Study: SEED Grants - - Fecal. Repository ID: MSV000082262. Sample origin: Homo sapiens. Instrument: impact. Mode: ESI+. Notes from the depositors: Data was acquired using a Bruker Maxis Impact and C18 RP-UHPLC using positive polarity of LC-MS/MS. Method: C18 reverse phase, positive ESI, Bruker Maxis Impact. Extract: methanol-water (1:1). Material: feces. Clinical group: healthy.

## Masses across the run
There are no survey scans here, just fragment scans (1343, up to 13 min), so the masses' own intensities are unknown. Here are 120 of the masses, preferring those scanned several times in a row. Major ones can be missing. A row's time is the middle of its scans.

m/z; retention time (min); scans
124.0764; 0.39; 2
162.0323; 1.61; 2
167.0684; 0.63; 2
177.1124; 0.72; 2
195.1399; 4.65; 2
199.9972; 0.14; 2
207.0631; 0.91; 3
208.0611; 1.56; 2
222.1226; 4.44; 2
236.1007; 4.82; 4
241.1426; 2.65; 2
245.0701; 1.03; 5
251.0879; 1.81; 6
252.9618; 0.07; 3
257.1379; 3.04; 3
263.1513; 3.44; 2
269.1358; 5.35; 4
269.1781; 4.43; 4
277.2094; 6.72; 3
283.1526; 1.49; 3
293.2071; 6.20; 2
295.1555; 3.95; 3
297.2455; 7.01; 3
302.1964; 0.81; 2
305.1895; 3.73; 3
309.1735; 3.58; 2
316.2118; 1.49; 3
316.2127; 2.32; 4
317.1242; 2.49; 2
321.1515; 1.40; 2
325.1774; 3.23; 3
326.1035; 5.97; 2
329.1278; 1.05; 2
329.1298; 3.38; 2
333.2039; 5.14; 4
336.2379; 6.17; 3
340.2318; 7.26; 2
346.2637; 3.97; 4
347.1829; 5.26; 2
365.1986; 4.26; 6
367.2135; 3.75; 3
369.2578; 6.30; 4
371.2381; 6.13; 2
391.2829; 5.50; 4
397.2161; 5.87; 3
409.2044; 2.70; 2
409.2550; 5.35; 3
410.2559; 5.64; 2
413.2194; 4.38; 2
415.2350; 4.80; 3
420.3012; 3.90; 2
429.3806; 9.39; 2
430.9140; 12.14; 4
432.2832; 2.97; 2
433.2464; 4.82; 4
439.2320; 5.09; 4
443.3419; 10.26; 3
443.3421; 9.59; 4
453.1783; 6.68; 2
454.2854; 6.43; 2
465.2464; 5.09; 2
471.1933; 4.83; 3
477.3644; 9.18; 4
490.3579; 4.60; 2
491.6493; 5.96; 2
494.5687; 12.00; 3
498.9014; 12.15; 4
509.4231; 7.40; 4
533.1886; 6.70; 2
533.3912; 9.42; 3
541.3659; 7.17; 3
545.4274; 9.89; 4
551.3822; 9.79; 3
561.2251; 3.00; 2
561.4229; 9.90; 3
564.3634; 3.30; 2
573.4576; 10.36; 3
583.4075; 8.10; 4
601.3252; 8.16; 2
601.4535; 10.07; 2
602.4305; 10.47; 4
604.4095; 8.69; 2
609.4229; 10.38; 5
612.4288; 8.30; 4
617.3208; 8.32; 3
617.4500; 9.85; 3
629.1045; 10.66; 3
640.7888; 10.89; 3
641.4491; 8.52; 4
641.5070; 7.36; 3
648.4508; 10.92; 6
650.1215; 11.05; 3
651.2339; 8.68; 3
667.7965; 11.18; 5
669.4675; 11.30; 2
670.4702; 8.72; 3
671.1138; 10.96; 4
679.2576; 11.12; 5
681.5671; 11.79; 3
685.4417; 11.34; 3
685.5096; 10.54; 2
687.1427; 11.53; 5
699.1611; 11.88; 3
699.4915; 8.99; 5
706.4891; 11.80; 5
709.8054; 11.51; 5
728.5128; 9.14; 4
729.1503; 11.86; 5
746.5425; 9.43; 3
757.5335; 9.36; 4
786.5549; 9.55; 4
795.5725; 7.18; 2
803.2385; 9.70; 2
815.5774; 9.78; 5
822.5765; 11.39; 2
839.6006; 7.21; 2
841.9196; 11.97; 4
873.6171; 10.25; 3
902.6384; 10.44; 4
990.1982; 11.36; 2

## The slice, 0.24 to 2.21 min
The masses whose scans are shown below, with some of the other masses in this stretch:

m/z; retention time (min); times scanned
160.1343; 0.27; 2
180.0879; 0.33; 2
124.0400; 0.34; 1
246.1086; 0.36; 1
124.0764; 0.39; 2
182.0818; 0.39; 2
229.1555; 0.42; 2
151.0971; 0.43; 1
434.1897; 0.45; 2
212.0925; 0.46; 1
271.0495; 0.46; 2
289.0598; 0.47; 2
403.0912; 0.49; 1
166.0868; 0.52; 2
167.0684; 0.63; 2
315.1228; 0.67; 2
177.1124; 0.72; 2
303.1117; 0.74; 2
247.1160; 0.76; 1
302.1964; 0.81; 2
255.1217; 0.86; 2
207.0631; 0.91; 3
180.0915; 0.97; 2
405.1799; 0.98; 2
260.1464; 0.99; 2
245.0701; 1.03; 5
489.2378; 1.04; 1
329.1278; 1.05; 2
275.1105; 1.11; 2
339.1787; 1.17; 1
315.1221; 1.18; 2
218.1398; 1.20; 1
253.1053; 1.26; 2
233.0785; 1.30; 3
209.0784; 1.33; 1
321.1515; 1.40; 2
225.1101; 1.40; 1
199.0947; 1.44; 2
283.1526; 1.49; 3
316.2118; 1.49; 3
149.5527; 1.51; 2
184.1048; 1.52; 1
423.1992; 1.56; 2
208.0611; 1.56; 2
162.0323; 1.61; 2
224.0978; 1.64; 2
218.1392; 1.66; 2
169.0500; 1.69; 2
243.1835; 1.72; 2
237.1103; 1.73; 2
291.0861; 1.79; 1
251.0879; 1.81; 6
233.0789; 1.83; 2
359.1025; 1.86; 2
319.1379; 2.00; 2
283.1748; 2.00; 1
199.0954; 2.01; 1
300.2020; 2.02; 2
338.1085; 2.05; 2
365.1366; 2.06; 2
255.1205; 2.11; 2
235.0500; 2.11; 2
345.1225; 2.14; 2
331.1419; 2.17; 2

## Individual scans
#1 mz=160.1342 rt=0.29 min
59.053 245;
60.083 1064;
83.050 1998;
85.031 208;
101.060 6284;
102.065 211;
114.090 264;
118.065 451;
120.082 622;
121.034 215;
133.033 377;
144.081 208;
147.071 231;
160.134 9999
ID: Composition C8H18NO2+; not identified further. A better scan would help confirm this. (p = 0.98).
Assigned peaks: 83.050 C5H7O+ | 101.060 C5H9O2+ (C3H9N lost) | 114.090 C6H12NO+ (C2H6O lost) | 160.134 C8H18NO2+ (precursor)

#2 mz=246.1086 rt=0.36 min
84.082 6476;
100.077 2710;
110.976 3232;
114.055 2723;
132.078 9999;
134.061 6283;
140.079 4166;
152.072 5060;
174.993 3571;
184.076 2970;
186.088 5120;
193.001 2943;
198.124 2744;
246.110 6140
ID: Ion formula probably C9H16N3O5+. A better scan would help confirm this. (p = 0.89).
Assigned peaks: 84.082 C5H10N+ | 100.077 C5H10NO+ | 114.055 C5H8NO2+ | 132.078 C4H10N3O2+ | 134.061 C8H8NO+ | 152.072 C8H10NO2+ (CH6N2O3 lost) | 186.088 C7H12N3O3+ (C2H4O2 lost) | 246.110 C9H16N3O5+ (precursor)

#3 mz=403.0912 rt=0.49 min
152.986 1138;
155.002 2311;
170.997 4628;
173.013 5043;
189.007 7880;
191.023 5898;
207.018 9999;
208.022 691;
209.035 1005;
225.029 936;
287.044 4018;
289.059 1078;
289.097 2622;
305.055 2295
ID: Formula candidates: C15H20N2O9P+ 0.25. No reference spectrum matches.

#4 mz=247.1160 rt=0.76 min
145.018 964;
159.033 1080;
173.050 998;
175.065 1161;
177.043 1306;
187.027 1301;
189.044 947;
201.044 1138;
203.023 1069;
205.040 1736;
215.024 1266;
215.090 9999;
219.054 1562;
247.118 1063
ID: Neutral losses: CH4O to 215.090. No confident formula. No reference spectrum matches.

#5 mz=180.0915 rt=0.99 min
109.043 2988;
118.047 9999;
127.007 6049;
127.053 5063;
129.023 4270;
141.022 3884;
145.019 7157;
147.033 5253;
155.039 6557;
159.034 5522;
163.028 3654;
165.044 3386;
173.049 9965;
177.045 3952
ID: Reads as calcium adduct ion (CaC5H18NO3+). (p = 0.52)

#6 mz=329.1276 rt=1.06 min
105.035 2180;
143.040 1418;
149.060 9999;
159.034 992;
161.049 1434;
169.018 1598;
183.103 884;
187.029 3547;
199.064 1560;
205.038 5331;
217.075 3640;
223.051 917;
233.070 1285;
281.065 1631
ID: Reads as metal adduct ion. (p = 0.60)

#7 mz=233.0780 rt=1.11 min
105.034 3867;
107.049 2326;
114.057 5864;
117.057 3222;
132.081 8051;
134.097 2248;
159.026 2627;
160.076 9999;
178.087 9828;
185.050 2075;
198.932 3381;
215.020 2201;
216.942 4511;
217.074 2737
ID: Composition C11H14NaO4+; not identified further. Another ion of the same compound would help confirm this. Some main peaks are unassigned, so the spectrum may be mixed.

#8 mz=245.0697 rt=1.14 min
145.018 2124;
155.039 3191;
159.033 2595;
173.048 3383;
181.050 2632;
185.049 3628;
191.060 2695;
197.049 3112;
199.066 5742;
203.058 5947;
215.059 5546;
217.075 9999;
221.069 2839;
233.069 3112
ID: Reads as metal adduct ion. A better scan would help confirm this. (p = 0.83)

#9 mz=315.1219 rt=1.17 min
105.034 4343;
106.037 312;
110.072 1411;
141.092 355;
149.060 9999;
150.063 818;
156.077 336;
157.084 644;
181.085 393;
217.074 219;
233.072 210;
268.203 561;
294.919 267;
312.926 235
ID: [M+H]+ of C18H18O5; best candidate, uncertain: Diethylene glycol dibenzoate, O=C(OCCOCCOC(=O)c1ccccc1)c1ccccc1. (p = 0.52).
Assigned peaks: 105.034 C7H5O+ | 149.060 C9H9O2+ | 157.084 C8H13O3+
Structure candidates for C18H18O5 [M+H]+, most likely first: 0.52 Diethylene glycol dibenzoate, O=C(OCCOCCOC(=O)c1ccccc1)c1ccccc1 | 0.48 not listed

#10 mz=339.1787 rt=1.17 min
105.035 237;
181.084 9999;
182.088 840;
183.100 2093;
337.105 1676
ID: Ion formula probably C16H28NaO6+. (p = 0.52).
Assigned peaks: 183.100 C8H16NaO3+

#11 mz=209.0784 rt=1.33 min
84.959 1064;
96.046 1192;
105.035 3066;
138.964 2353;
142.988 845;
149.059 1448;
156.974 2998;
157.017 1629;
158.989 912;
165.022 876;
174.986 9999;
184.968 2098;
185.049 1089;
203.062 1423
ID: Reads as inorganic or metal-containing ion. A better scan would help confirm this. (p = 0.71)

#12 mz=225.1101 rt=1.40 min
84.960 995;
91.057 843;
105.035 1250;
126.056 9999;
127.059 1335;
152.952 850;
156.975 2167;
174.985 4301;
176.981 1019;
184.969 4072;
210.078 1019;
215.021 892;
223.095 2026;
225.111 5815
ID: Ion formula probably C10H18NaO4+. The call may need more than this one scan. Some main peaks are unassigned, so the spectrum may be mixed.

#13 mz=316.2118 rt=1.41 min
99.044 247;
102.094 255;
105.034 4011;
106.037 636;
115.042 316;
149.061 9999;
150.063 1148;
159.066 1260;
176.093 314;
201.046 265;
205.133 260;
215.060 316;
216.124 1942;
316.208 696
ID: Ion formula probably C16H30NO5+. A better scan would help confirm this. (p = 0.67).
Assigned peaks: 105.034 C7H5O+ | 149.061 C9H9O2+ | 159.066 C7H11O4+ | 216.124 C10H18NO4+
Structure candidates for C16H29NO5 [M+H]+, most likely first: 0.24 COC(=O)CCC(=O)OCCN1C(C)(C)CC(O)CC1(C)C | 0.11 C=C(CC(=O)OC)OOCCN1C(C)(C)CC(O)CC1(C)C | 0.65 not listed

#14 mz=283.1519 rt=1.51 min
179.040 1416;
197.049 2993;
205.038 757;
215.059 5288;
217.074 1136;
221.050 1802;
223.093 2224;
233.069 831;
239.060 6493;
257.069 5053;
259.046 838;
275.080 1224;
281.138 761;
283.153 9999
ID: Ion formula probably C13H24NaO5+. Some main peaks are unassigned, so the spectrum may be mixed.

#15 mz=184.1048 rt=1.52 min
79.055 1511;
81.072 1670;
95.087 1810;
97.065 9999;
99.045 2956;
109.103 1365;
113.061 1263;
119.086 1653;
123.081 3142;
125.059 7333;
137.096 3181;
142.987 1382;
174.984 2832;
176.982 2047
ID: Low-mass fragments fit 109.103 C8H13+. No confident formula. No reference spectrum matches.

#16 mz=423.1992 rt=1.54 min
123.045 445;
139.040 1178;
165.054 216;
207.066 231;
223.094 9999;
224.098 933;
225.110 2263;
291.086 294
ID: Ion formula probably C20H32NaO8+. (p = 0.86). Likely class: Macrolides and analogues.
Assigned peaks: 123.045 C7H7O2+ | 139.040 C7H7O3+ | 225.110 C10H18NaO4+

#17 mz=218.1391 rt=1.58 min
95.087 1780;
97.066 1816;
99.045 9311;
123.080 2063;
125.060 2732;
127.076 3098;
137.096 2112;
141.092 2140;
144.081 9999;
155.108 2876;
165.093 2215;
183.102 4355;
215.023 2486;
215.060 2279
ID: C10H20NO4+; most likely C10H16O4 as [M+NH4]+. No structure assigned. (p = 0.97).
Assigned peaks: 95.087 C7H11+ | 97.066 C6H9O+ | 99.045 C5H7O2+ | 123.080 C8H11O+ | 125.060 C7H9O2+ | 127.076 C7H11O2+ (C3H9NO2 lost) | 137.096 C9H13O+ | 141.092 C8H13O2+ (C2H7NO2 lost) | 155.108 C9H15O2+ (CH5NO2 lost) | 165.093 C10H13O2+ (2 H2O + NH3 lost) | 183.102 C10H15O3+ (H2O + NH3 lost)
Structure candidates for C10H16O4 [M+NH4]+, most likely first: 0.32 6,9-dioxo-decanoic acid, CC(=O)CCC(=O)CCCCC(=O)O | 0.03 4-acetyl-4-hydroxyoctane-2,7-dione, CC(=O)CCC(O)(CC(C)=O)C(C)=O | 0.65 not listed

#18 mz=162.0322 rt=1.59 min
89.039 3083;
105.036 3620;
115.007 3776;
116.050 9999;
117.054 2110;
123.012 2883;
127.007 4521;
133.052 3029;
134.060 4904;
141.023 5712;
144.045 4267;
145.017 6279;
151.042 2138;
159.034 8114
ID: Reads as calcium adduct ion (CaC6H11ONa+). (p = 0.68)

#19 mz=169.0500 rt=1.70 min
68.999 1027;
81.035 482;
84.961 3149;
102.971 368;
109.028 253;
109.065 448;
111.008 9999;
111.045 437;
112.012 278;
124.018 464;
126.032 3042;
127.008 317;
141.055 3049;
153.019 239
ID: [M+H]+ of C8H8O4; best candidate, uncertain: 2,6-Dimethoxyquinone, COC1=CC(=O)C=C(OC)C1=O. (p = 0.59). Likely class: Organooxygen compounds.
Assigned peaks: 81.035 C5H5O+ (C3H4O3 lost) | 111.008 C5H3O3+ (C3H6O lost) | 111.045 C6H7O2+ (C2H2O2 lost) | 141.055 C7H9O3+ (CO lost)
Structure candidates for C8H8O4 [M+H]+, most likely first: 0.59 2,6-Dimethoxyquinone, COC1=CC(=O)C=C(OC)C1=O | 0.14 2,5-Dimethoxy-1,4-benzoquinone, COC1=CC(=O)C(OC)=CC1=O | 0.05 4,5-dimethoxycyclohexa-3,5-diene-1,2-dione, COC1=CC(=O)C(=O)C=C1OC | 0.04 3,5-dimethoxycyclohexa-3,5-diene-1,2-dione, COC1=CC(=O)C(=O)C(OC)=C1 | 0.18 not listed

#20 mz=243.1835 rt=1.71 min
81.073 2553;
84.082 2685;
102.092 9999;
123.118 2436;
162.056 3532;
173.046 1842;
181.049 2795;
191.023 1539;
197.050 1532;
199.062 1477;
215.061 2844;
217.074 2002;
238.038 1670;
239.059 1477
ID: Low-mass fragments fit 123.118 C9H15+, 84.082 C5H10N+. No confident formula. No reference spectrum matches.

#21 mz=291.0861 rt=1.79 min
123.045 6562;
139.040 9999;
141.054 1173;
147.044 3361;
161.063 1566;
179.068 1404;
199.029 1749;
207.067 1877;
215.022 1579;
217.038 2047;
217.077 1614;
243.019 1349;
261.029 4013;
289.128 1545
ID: [M+H]+ of C15H14O6; a weak lead is epicatechin, Oc1cc(O)c2c(c1)OC(c1ccc(O)c(O)c1)C(O)C2 or something close to it. (p = 0.58). Likely class: Flavonoids.
Assigned peaks: 123.045 C7H7O2+ | 139.040 C7H7O3+ | 141.054 C7H9O3+ | 147.044 C9H7O2+ | 207.067 C11H11O4+ (C4H4O2 lost)
Structure candidates for C15H14O6 [M+H]+, most likely first: 0.38 epicatechin, Oc1cc(O)c2c(c1)OC(c1ccc(O)c(O)c1)C(O)C2 | 0.21 3`,4,4`,5,7-Pentahydroxyflavan, Oc1cc(O)c2c(c1)OC(c1ccc(O)c(O)c1)CC2O | 0.41 not listed

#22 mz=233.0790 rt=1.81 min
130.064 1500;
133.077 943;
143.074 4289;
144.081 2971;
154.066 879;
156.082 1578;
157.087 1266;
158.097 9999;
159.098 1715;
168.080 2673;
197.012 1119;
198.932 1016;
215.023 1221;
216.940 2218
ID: Reads as calcium adduct ion (CaC7H17N2O4+). (p = 0.52)

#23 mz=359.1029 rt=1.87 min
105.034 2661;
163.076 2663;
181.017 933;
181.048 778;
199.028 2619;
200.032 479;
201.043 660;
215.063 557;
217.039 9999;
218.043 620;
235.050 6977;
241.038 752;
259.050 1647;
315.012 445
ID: Formula candidates: C21H15N2O4+ 0.22. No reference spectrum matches.

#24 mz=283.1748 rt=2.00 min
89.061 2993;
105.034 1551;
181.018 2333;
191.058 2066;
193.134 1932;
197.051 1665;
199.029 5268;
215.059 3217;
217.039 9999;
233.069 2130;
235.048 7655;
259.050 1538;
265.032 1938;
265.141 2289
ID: Low-mass fragments fit 89.061 C4H9O2+. No confident formula. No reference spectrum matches.

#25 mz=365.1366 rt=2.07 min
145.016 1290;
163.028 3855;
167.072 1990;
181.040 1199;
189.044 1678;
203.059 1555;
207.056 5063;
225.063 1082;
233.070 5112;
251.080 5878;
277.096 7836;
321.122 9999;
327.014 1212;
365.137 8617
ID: Reads as metal adduct ion. (p = 0.57)

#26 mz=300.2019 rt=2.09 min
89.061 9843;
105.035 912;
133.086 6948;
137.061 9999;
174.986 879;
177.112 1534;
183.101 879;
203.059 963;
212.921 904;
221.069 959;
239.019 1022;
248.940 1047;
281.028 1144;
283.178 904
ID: [M+NH4]+ of C12H26O7, probably Hexaethylene glycol, OCCOCCOCCOCCOCCOCCO. A better scan would help confirm this. (p = 0.79).
Assigned peaks: 89.061 C4H9O2+ from *CCOCCO | 105.035 C7H5O+ | 133.086 C6H13O3+ from *CCOCCOCCO | 137.061 C8H9O2+ | 183.101 C10H15O3+ | 283.178 C12H27O7+ (NH3 lost)
Structure candidates for C12H26O7 [M+NH4]+, most likely first: 0.79 Hexaethylene glycol, OCCOCCOCCOCCOCCOCCO | 0.21 not listed

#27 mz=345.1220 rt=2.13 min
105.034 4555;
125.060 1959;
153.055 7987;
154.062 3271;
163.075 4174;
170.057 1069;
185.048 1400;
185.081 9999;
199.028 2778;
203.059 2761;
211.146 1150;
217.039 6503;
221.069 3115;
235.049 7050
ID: Formula candidates: C14H22N2O6P+ 0.09. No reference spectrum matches.

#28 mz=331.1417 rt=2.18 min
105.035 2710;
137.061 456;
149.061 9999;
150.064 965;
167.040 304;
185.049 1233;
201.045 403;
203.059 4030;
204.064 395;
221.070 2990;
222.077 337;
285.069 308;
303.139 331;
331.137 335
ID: Formula candidates: C16H19N4O4+ 0.15. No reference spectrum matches.

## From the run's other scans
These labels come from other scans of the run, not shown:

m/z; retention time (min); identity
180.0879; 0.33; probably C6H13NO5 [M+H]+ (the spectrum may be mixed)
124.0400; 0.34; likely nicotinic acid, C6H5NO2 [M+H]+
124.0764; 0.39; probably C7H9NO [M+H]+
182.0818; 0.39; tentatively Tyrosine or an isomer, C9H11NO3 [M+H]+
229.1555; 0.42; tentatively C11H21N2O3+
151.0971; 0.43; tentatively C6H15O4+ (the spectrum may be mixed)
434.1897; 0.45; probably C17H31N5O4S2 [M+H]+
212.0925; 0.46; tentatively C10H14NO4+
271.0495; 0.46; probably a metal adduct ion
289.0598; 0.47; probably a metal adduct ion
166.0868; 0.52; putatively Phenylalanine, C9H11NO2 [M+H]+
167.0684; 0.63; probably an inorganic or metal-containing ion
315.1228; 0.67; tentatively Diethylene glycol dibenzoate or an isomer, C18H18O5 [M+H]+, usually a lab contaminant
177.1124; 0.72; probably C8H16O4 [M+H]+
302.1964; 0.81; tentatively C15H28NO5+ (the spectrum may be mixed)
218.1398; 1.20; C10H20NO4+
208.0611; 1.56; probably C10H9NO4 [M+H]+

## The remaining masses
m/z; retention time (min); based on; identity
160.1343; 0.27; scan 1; probably C8H18NO2+
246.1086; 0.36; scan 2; tentatively C9H16N3O5+
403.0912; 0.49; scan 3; unassigned
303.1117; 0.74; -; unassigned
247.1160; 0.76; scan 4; unassigned
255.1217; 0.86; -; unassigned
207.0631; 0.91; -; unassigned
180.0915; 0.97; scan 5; probably a calcium adduct ion
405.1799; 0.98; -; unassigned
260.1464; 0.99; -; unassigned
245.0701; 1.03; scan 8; probably a metal adduct ion
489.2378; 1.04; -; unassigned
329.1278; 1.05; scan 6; probably a metal adduct ion
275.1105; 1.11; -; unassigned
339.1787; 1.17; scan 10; tentatively C16H28NaO6+
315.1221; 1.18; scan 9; tentatively Diethylene glycol dibenzoate, C18H18O5 [M+H]+, usually a lab contaminant
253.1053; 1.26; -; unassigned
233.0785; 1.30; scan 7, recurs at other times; probably C11H14NaO4+ (the spectrum may be mixed) (perhaps background, or a peak's tail)
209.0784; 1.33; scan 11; probably an inorganic or metal-containing ion
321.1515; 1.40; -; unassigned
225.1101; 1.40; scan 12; tentatively C10H18NaO4+ (the spectrum may be mixed)
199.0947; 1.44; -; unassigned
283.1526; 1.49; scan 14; tentatively C13H24NaO5+ (the spectrum may be mixed)
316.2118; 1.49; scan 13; tentatively C16H30NO5+
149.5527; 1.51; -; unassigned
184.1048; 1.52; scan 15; unassigned
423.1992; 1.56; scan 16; tentatively C20H32NaO8+
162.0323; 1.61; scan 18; probably a calcium adduct ion
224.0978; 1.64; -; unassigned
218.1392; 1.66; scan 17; probably C10H16O4 [M+NH4]+
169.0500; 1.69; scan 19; tentatively 2,6-Dimethoxyquinone, C8H8O4 [M+H]+
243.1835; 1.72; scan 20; unassigned
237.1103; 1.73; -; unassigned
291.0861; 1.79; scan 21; tentatively epicatechin or an isomer, C15H14O6 [M+H]+
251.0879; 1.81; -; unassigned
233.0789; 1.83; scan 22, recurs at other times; probably a calcium adduct ion (perhaps background, or a peak's tail)
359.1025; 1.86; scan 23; unassigned
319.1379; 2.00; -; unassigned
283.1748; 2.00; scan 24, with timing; probably [M+H]+ of the molecule that gives 300.2020 (likely Hexaethylene glycol), usually a lab contaminant
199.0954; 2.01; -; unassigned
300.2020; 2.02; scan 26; likely Hexaethylene glycol, C12H26O7 [M+NH4]+, usually a lab contaminant
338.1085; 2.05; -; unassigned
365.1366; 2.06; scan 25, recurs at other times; probably a metal adduct ion (perhaps background, or a peak's tail)
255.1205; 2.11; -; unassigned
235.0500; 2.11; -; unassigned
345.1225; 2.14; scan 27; unassigned
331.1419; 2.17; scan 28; unassigned

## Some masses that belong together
- At 2.02 min, 2 masses probably come from one molecule, likely Hexaethylene glycol (C12H26O7), usually a lab contaminant: 300.2020 [M+NH4]+ and 283.1748 [M+H]+.